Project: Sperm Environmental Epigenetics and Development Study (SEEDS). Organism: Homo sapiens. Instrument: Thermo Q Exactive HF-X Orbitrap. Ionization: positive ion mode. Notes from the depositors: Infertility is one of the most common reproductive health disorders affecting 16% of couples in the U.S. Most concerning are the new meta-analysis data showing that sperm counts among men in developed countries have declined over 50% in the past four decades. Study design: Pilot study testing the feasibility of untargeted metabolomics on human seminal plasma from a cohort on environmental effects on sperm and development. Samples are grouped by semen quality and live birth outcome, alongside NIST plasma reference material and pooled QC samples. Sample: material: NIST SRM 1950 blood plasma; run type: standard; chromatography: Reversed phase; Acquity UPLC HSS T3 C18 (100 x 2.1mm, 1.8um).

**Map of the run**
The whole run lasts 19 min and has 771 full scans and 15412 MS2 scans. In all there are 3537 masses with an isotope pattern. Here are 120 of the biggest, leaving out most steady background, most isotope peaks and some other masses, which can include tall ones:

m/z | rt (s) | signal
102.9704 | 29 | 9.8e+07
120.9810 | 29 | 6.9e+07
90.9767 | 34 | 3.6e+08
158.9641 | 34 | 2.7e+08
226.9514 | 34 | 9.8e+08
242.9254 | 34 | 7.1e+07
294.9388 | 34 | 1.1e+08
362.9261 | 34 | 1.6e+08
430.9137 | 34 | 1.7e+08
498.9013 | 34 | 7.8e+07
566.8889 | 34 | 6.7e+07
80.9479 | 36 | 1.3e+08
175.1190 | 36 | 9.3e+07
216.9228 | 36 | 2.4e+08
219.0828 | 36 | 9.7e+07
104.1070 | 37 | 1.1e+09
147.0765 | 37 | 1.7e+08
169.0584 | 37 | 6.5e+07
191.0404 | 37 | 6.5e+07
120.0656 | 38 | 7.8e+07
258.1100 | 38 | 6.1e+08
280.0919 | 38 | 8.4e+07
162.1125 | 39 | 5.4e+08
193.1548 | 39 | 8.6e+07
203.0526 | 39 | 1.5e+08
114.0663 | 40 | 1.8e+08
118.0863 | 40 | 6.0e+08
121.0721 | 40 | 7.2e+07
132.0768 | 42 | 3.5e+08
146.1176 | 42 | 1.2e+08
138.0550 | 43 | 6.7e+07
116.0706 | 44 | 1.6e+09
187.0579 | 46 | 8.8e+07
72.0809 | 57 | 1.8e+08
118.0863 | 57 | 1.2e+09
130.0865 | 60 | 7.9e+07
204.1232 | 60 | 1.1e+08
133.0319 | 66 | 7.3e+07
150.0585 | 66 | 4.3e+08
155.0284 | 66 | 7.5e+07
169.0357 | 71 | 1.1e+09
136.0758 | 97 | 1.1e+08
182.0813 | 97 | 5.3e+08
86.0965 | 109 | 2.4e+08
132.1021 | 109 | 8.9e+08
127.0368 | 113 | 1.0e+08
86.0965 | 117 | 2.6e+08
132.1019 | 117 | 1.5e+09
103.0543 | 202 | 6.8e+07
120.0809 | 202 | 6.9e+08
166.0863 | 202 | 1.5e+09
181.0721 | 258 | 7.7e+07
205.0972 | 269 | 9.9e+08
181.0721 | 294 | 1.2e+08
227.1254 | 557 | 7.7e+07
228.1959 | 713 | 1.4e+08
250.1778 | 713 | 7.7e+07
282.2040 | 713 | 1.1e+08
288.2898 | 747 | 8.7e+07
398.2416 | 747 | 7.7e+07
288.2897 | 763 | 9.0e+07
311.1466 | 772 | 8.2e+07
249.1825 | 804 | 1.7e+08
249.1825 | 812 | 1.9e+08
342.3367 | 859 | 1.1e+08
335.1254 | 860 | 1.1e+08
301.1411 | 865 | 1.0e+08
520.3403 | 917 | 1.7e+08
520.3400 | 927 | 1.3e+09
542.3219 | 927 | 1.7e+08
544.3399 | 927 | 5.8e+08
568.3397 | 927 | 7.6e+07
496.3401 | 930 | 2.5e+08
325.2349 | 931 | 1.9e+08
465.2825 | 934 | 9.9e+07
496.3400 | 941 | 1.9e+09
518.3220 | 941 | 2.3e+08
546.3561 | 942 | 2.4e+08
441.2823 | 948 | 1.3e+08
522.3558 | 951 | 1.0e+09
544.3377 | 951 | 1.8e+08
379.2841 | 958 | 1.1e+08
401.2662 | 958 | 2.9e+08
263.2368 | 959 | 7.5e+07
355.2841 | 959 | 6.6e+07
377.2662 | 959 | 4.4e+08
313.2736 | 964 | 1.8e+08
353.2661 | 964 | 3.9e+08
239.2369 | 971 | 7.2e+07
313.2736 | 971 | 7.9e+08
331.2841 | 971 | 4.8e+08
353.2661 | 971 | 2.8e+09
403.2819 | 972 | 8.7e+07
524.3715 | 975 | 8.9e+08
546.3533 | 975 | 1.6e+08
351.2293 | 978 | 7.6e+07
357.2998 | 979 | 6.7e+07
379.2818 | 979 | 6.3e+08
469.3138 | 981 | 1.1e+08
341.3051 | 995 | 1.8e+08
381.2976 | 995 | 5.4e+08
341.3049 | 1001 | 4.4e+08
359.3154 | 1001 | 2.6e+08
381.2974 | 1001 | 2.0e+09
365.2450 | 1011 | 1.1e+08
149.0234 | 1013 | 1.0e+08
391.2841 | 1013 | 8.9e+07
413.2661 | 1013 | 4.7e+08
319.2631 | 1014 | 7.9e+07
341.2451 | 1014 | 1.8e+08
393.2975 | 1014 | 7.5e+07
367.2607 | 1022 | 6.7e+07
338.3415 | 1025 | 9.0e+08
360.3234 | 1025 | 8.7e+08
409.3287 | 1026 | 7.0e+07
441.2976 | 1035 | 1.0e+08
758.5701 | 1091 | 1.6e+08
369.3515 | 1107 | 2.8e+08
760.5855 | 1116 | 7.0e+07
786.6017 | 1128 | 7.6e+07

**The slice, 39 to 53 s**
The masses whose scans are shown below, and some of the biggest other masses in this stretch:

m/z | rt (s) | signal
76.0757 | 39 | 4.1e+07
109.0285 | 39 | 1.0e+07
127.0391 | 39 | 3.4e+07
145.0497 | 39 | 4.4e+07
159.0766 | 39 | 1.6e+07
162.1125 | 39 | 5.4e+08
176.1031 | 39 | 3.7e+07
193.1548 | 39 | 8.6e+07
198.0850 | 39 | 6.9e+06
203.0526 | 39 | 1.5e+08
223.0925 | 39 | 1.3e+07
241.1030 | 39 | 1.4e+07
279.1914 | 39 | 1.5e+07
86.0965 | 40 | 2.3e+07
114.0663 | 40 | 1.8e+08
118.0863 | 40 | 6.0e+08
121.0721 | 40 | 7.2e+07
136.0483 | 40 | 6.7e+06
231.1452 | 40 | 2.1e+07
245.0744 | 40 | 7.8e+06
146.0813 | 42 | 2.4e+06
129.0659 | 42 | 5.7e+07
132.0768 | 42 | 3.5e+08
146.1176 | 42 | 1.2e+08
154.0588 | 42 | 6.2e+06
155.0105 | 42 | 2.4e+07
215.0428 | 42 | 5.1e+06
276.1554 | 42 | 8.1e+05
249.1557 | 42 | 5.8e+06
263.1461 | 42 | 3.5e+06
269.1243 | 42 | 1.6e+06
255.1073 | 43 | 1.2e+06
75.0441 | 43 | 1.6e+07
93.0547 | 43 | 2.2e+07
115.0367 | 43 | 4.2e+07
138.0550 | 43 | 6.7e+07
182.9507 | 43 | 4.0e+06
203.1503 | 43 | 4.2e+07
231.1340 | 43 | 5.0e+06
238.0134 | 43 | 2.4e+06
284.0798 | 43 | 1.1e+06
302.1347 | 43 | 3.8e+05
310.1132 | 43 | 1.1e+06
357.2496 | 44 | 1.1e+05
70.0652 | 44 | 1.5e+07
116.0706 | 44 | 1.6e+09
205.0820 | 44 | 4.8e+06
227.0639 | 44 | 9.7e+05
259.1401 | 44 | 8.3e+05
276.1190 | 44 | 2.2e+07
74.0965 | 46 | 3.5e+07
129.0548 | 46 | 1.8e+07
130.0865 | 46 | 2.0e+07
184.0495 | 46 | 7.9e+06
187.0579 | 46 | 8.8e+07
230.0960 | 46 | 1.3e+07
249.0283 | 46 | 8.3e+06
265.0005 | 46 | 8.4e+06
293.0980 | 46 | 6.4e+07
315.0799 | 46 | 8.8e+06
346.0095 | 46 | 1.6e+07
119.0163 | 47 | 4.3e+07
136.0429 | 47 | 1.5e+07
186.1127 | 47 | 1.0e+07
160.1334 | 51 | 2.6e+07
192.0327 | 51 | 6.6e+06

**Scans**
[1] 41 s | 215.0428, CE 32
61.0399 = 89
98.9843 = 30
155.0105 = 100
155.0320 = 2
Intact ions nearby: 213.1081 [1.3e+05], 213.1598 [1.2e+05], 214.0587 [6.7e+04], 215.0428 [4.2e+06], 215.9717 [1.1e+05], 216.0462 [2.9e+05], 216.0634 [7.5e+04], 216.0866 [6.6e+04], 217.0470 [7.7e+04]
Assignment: Formula candidates: C4H12N2O6P+ 0.58; C6H12KN2O4+ 0.16; C9H8N2NaO3+ 0.12. The first would be C4H11N2O6P as [M+H]+. If C4H12N2O6P+: assigned ions: 155.0105 C3H8O5P+, 98.9843 H4O4P+.

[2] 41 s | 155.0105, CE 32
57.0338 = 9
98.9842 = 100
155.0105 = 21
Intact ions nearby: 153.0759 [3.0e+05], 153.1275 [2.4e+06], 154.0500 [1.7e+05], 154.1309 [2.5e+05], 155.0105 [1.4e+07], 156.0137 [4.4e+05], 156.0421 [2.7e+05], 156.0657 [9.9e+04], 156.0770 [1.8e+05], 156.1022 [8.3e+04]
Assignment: The ion is C3H8O5P+.

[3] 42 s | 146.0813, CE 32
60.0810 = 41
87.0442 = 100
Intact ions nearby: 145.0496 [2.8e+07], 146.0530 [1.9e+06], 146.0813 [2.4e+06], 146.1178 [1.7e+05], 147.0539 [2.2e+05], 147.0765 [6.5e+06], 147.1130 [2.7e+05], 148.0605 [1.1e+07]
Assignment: Losses from the precursor: C3H2O3 to 60.0810. Likely formula C6H11NO3 ([M+H]+, ion C6H12NO3+).

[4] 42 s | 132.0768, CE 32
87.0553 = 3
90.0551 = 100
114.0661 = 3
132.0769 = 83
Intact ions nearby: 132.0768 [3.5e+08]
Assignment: Likely Creatine, CN(CC(=O)O)C(=N)N (C4H9N3O2, [M+H]+). Class: Carboxylic acids and derivatives.
Structure candidates for C4H9N3O2 [M+H]+, most likely first: Creatine, CN(CC(=O)O)C(=N)N, p=86% | not listed, p=14%

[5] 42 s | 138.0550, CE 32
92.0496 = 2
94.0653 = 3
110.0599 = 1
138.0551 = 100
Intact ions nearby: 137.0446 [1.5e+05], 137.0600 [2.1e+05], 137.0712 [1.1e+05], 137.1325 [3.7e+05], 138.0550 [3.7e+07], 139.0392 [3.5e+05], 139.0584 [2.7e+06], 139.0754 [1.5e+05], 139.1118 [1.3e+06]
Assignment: Fragment formulas: 110.0599 C6H8NO+, 94.0653 C6H8N+, 92.0496 C6H6N+. The ion is C7H8NO2+. Class: Pyridines and derivatives.

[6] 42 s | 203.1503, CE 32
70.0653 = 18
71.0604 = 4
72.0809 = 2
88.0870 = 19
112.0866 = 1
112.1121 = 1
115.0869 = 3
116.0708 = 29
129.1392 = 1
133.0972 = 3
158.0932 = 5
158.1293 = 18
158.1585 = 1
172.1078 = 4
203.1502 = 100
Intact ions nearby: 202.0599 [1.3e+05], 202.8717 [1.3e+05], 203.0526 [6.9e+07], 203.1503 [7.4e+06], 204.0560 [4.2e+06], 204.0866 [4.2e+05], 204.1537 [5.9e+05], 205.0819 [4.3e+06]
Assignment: Losses from the precursor: CH3NO to 158.1293. [M+H]+ of C8H18N4O2; best candidate, uncertain: Symmetric dimethylarginine, CN=C(NC)NCCCC(N)C(=O)O. Class: Carboxylic acids and derivatives. The spectrum may be mixed.
Structure candidates for C8H18N4O2 [M+H]+, most likely first: Symmetric dimethylarginine, CN=C(NC)NCCCC(N)C(=O)O, p=53% | N,N-dimethylarginine, [H]N=C(NCCCC(N)C(=O)O)N(C)C, p=12% | not listed, p=35%

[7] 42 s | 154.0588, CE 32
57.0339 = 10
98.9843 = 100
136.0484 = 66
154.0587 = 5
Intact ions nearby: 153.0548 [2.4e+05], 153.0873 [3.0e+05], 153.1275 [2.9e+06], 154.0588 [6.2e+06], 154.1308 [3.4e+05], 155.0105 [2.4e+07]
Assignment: Appears at about the same time as scan 4, and together they fit one molecule, C4H9N3O2, as [M+H]+ there and [M+Na]+ here. So this ion is probably C4H9N3NaO2+.

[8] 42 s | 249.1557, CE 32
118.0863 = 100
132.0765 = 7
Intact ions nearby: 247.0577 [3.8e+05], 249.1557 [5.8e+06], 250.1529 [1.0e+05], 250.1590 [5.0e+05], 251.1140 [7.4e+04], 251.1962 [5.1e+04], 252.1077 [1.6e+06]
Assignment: Ion formula probably C9H21N4O4+.

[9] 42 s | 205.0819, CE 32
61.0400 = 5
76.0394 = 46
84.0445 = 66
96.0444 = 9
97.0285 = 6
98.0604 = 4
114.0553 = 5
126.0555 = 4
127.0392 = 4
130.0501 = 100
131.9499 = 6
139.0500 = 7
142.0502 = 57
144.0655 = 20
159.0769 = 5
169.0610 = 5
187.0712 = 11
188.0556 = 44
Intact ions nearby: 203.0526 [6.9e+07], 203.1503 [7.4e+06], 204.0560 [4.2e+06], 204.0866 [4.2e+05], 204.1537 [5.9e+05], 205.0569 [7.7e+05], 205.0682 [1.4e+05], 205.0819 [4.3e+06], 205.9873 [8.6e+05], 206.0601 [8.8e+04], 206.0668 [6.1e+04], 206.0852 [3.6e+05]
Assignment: Losses from the precursor: NH3 to 188.0556, H2O to 187.0712, C2H5NO2 to 130.0501, C5H7NO3 to 76.0394. By mass alone: 144.0655 C6H10NO3+, 142.0502 C6H8NO3+, 130.0501 C5H8NO3+, 84.0445 C4H6NO+, 76.0394 C2H6NO2+.

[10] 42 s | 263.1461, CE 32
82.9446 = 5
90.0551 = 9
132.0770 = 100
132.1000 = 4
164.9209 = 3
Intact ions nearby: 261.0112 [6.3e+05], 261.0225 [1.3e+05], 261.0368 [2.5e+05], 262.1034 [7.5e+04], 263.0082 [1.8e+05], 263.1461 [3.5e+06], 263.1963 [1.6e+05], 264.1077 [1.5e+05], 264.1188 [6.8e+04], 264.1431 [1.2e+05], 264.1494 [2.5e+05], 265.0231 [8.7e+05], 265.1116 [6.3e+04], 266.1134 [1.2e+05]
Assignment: Fragments: 132.0770 C4H10N3O2+, 90.0551 C3H8NO2+. The ion is C8H19N6O4+. Class: Carboxylic acids and derivatives.

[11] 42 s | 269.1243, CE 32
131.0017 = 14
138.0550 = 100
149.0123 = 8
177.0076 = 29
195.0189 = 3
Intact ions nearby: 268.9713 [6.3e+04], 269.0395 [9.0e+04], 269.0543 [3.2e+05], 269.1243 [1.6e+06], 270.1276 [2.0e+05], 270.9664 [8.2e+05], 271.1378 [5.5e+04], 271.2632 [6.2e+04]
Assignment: Ion formula probably C11H17N4O4+. Another ion of the same compound would help confirm this.

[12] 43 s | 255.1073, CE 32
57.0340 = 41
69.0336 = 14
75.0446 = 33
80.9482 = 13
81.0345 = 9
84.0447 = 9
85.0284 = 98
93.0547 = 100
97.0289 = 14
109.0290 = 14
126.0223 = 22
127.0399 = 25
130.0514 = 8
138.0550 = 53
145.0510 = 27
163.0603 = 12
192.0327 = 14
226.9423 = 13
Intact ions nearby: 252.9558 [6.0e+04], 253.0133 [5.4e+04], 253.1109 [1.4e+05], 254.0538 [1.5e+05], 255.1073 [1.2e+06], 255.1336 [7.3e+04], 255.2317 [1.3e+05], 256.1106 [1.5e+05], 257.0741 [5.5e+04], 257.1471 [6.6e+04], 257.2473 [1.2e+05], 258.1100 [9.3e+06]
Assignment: Likely formula C9H18O8 ([M+H]+, ion C9H19O8+).
Structure candidates for C9H18O8 [M+H]+, most likely first: OCC(O)COC1OC(CO)C(O)C(O)C1O, p=47% | 2-(alpha-galactosyl)glycerol, OCC(CO)OC1OC(CO)C(O)C(O)C1O, p=23% | 6-(2,3-dihydroxypropoxymethyl)oxane-2,3,4,5-tetrol, OCC(O)COCC1OC(O)C(O)C(O)C1O, p=4% | not listed, p=26%

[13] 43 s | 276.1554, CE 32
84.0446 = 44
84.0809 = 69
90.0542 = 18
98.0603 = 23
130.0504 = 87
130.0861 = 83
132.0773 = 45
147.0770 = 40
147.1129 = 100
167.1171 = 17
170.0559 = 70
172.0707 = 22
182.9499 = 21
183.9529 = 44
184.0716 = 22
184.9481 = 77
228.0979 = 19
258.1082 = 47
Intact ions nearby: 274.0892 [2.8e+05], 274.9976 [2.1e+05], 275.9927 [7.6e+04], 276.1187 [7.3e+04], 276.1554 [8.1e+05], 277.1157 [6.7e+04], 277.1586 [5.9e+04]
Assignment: Likely formula C11H21N3O5 ([M+H]+, ion C11H22N3O5+). Class: Carboxylic acids and derivatives.
Structure candidates for C11H21N3O5 [M+H]+, most likely first: gamma-Glutamyllysine, NCCCCC(NC(=O)CCC(N)C(=O)O)C(=O)O, p=15% | not listed, p=85%

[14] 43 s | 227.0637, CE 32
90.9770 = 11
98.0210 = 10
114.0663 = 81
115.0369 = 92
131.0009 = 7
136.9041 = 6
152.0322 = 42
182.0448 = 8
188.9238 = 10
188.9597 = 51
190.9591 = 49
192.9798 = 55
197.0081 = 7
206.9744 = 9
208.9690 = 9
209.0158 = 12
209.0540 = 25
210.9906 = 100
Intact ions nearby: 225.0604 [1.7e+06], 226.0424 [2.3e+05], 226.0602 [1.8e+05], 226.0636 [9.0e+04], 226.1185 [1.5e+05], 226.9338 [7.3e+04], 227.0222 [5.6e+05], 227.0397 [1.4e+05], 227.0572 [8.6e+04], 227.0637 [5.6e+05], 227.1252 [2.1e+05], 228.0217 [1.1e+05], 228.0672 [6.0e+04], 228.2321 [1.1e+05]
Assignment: Losses from the precursor: C2H5NO2 to 152.0322. The ion is C7H12N2NaO5+. Another ion of the same compound would help confirm this. The spectrum may be mixed.

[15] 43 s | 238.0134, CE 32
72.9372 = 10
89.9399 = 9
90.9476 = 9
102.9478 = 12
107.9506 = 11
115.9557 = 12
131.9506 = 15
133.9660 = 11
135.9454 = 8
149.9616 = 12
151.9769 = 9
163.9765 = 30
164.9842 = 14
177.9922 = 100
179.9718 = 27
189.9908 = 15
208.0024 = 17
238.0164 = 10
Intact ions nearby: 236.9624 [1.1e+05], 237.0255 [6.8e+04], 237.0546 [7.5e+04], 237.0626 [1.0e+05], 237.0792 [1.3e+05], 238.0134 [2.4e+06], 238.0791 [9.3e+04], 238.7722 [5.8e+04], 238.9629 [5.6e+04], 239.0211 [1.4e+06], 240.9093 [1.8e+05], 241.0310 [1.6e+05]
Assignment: Reads as inorganic or metal-containing ion.

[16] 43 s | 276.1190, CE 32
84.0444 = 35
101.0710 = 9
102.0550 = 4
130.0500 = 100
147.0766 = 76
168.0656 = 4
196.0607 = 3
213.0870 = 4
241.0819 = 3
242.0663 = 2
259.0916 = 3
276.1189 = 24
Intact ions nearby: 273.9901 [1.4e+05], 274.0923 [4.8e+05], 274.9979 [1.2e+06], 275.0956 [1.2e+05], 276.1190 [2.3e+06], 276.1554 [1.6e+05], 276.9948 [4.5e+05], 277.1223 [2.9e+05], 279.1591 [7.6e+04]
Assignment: gamma-Glutamylglutamine, C10H17N3O6, [M+H]+, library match (level 2). SMILES NC(=O)CCC(NC(=O)CCC(N)C(=O)O)C(=O)O The spectrum does not separate it from Glu-Gln (NC(=O)CCC(NC(=O)C(N)CCC(=O)O)C(=O)O). Belongs to Organic acids and derivatives / Carboxylic acids and derivatives.

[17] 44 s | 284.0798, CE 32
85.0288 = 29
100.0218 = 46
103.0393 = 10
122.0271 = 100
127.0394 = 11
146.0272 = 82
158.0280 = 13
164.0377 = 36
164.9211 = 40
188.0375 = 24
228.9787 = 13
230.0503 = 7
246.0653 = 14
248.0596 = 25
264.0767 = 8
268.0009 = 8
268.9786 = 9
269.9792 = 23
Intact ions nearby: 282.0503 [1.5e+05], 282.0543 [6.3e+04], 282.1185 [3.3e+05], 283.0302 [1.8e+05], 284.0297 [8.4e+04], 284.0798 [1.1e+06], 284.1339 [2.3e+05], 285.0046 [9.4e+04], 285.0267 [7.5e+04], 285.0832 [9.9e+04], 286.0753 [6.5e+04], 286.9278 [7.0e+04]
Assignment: Losses from the precursor: 2 H2O to 248.0596, C6H10O5 to 122.0271. By mass alone: 127.0394 C6H7O3+, 103.0393 C4H7O3+, 85.0288 C4H5O2+. Formula candidates: C9H18NO7S+ 0.80. The first would be C9H17NO7S as [M+H]+.

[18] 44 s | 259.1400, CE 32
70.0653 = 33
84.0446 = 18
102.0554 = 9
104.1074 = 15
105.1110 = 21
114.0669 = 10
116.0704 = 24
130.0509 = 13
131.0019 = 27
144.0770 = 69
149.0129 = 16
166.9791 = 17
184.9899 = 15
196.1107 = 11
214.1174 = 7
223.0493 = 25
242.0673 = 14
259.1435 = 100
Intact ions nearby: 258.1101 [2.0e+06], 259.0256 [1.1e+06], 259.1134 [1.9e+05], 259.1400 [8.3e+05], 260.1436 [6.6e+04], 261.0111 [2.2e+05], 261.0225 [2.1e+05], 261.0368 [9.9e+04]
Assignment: By mass alone: 144.0770 C5H10N3O2+, 116.0704 C5H10NO2+, 104.1074 C5H14NO+, 84.0446 C4H6NO+, 70.0653 C4H8N+. The spectrum may be mixed.

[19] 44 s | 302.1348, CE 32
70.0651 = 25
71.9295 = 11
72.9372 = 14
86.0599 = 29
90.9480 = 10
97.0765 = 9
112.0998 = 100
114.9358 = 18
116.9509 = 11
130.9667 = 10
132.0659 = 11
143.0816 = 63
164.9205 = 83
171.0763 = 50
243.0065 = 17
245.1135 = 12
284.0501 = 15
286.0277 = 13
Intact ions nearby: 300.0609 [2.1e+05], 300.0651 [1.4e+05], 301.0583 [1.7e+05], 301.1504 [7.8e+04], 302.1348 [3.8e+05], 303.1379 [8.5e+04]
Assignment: Ion formula probably C12H20N3O6+. Class: Carboxylic acids and derivatives.

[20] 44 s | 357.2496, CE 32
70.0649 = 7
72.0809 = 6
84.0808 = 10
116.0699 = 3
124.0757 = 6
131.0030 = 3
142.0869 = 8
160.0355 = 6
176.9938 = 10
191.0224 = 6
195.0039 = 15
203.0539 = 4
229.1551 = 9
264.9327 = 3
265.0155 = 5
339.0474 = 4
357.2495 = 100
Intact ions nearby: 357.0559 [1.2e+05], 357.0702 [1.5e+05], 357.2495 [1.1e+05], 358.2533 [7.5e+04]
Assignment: By mass alone: 142.0869 C7H12NO2+, 124.0757 C7H10NO+, 84.0808 C5H10N+, 72.0809 C4H10N+, 70.0649 C4H8N+. The spectrum may be mixed.

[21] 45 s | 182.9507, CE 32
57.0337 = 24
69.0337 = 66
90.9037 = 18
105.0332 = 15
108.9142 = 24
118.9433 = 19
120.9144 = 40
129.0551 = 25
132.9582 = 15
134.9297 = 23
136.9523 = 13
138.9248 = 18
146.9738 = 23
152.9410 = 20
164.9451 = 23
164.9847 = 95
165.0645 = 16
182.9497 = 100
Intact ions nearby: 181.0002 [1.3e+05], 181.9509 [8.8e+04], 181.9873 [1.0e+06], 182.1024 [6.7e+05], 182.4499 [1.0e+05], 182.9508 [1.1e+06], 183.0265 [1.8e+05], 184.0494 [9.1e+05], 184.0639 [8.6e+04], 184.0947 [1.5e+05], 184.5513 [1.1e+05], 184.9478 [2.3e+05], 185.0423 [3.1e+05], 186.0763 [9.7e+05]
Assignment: Losses from the precursor: CH2O to 152.9410, HCl to 146.9738.

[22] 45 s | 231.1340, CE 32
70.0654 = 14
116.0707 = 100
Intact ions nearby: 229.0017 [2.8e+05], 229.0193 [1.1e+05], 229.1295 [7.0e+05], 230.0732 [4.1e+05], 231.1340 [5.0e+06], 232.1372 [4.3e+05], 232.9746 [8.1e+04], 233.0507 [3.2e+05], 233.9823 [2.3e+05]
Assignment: The ion is C10H19N2O4+.

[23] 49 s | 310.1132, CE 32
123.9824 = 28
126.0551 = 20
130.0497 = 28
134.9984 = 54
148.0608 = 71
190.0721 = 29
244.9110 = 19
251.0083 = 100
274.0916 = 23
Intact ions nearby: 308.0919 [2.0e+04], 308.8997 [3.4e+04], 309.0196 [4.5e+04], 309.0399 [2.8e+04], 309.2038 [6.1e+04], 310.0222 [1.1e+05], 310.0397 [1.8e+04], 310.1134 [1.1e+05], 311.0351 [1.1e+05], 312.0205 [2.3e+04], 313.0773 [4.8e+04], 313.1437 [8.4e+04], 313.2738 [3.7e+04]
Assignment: Losses from the precursor: C6H10O5 to 148.0608. Fragments: 274.0916 C11H16NO7+, 190.0721 C7H12NO5+, 148.0608 C5H10NO4+, 130.0497 C5H8NO3+. Likely formula C11H19NO9 ([M+H]+, ion C11H20NO9+). Much of the strong signal is not assigned to this ion. The spectrum may be mixed.

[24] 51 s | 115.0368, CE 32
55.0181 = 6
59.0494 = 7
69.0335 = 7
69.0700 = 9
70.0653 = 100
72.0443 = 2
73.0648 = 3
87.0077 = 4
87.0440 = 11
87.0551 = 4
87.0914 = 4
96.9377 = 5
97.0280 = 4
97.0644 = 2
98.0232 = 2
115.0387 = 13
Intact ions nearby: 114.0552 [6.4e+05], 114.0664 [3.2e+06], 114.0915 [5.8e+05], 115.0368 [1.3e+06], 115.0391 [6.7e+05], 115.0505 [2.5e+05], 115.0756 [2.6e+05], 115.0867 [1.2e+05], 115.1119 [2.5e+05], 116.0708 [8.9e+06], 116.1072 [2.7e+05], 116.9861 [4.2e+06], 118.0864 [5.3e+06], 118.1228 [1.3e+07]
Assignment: By mass alone: 59.0494 C3H7O+. The spectrum may be mixed.

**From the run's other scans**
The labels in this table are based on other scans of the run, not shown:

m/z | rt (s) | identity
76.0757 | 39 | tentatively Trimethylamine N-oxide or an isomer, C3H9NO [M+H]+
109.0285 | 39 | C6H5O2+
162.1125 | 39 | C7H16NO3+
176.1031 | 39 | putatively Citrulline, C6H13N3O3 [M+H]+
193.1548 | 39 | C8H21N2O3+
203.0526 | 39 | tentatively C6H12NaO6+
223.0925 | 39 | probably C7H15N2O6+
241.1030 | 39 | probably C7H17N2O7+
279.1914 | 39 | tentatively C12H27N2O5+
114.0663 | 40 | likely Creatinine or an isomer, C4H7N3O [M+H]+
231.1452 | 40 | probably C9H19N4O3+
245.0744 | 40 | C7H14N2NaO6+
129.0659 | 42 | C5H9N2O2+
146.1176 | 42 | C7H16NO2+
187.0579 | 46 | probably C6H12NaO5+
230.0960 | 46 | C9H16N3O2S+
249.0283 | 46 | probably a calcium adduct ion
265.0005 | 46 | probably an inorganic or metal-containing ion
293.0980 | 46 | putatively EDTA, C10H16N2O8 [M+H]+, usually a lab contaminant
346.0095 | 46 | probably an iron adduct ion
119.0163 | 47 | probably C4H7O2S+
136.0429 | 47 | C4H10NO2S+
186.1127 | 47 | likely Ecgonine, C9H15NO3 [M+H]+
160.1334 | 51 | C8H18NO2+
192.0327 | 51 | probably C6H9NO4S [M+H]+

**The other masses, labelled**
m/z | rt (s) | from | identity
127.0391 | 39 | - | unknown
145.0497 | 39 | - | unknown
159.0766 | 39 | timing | probably [M+H-NH3]+ of the molecule that gives 176.1031 (putatively Citrulline)
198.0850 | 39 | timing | probably [M+Na]+ of the molecule that gives 176.1031 (putatively Citrulline)
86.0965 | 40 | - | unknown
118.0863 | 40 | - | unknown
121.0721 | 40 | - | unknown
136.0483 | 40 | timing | probably [M+Na]+ of the molecule that gives 114.0663 (likely Creatinine or an isomer)
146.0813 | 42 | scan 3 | probably C6H11NO3 [M+H]+
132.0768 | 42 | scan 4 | likely Creatine, C4H9N3O2 [M+H]+
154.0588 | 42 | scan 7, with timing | probably [M+Na]+ of the molecule that gives 132.0768 (likely Creatine)
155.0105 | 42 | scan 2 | C3H8O5P+
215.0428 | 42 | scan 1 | unknown
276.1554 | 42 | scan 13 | probably C11H21N3O5 [M+H]+
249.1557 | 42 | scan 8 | tentatively C9H21N4O4+
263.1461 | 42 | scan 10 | C8H19N6O4+
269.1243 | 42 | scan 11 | tentatively C11H17N4O4+
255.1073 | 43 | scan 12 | probably C9H18O8 [M+H]+
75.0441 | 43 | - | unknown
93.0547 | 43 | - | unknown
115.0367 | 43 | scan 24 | unknown
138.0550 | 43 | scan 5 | C7H8NO2+
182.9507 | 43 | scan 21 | unknown
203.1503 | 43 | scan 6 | tentatively Symmetric dimethylarginine, C8H18N4O2 [M+H]+ (the spectrum may be mixed)
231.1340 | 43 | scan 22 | C10H19N2O4+
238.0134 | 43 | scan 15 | probably an inorganic or metal-containing ion
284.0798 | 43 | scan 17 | unknown
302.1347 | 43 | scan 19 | tentatively C12H20N3O6+
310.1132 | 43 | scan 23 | probably C11H19NO9 [M+H]+ (the spectrum may be mixed)
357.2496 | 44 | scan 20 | unknown
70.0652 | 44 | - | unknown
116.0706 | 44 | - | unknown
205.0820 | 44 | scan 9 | unknown
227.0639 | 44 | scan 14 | probably C7H12N2NaO5+ (the spectrum may be mixed)
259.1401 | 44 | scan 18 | unknown
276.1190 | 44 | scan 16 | putatively gamma-Glutamylglutamine or an isomer, C10H17N3O6 [M+H]+
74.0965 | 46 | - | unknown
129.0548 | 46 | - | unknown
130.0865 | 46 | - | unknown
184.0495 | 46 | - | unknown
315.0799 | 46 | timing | probably [M+Na]+ of the molecule that gives 293.0980 (putatively EDTA), usually a lab contaminant

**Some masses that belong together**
- At 39 s, 3 masses probably come from one molecule, putatively Citrulline (C6H13N3O3): 176.1031 [M+H]+, 198.0850 [M+Na]+ and 159.0766 [M+H-NH3]+.
- At 40 s, 2 masses probably come from one molecule, likely Creatinine or an isomer (C4H7N3O): 114.0663 [M+H]+ and 136.0483 [M+Na]+.
- At 42 s, 2 masses probably come from one molecule, likely Creatine (C4H9N3O2): 132.0768 [M+H]+ and 154.0588 [M+Na]+.
- At 46 s, 2 masses probably come from one molecule, putatively EDTA (C10H16N2O8), usually a lab contaminant: 293.0980 [M+H]+ and 315.0799 [M+Na]+.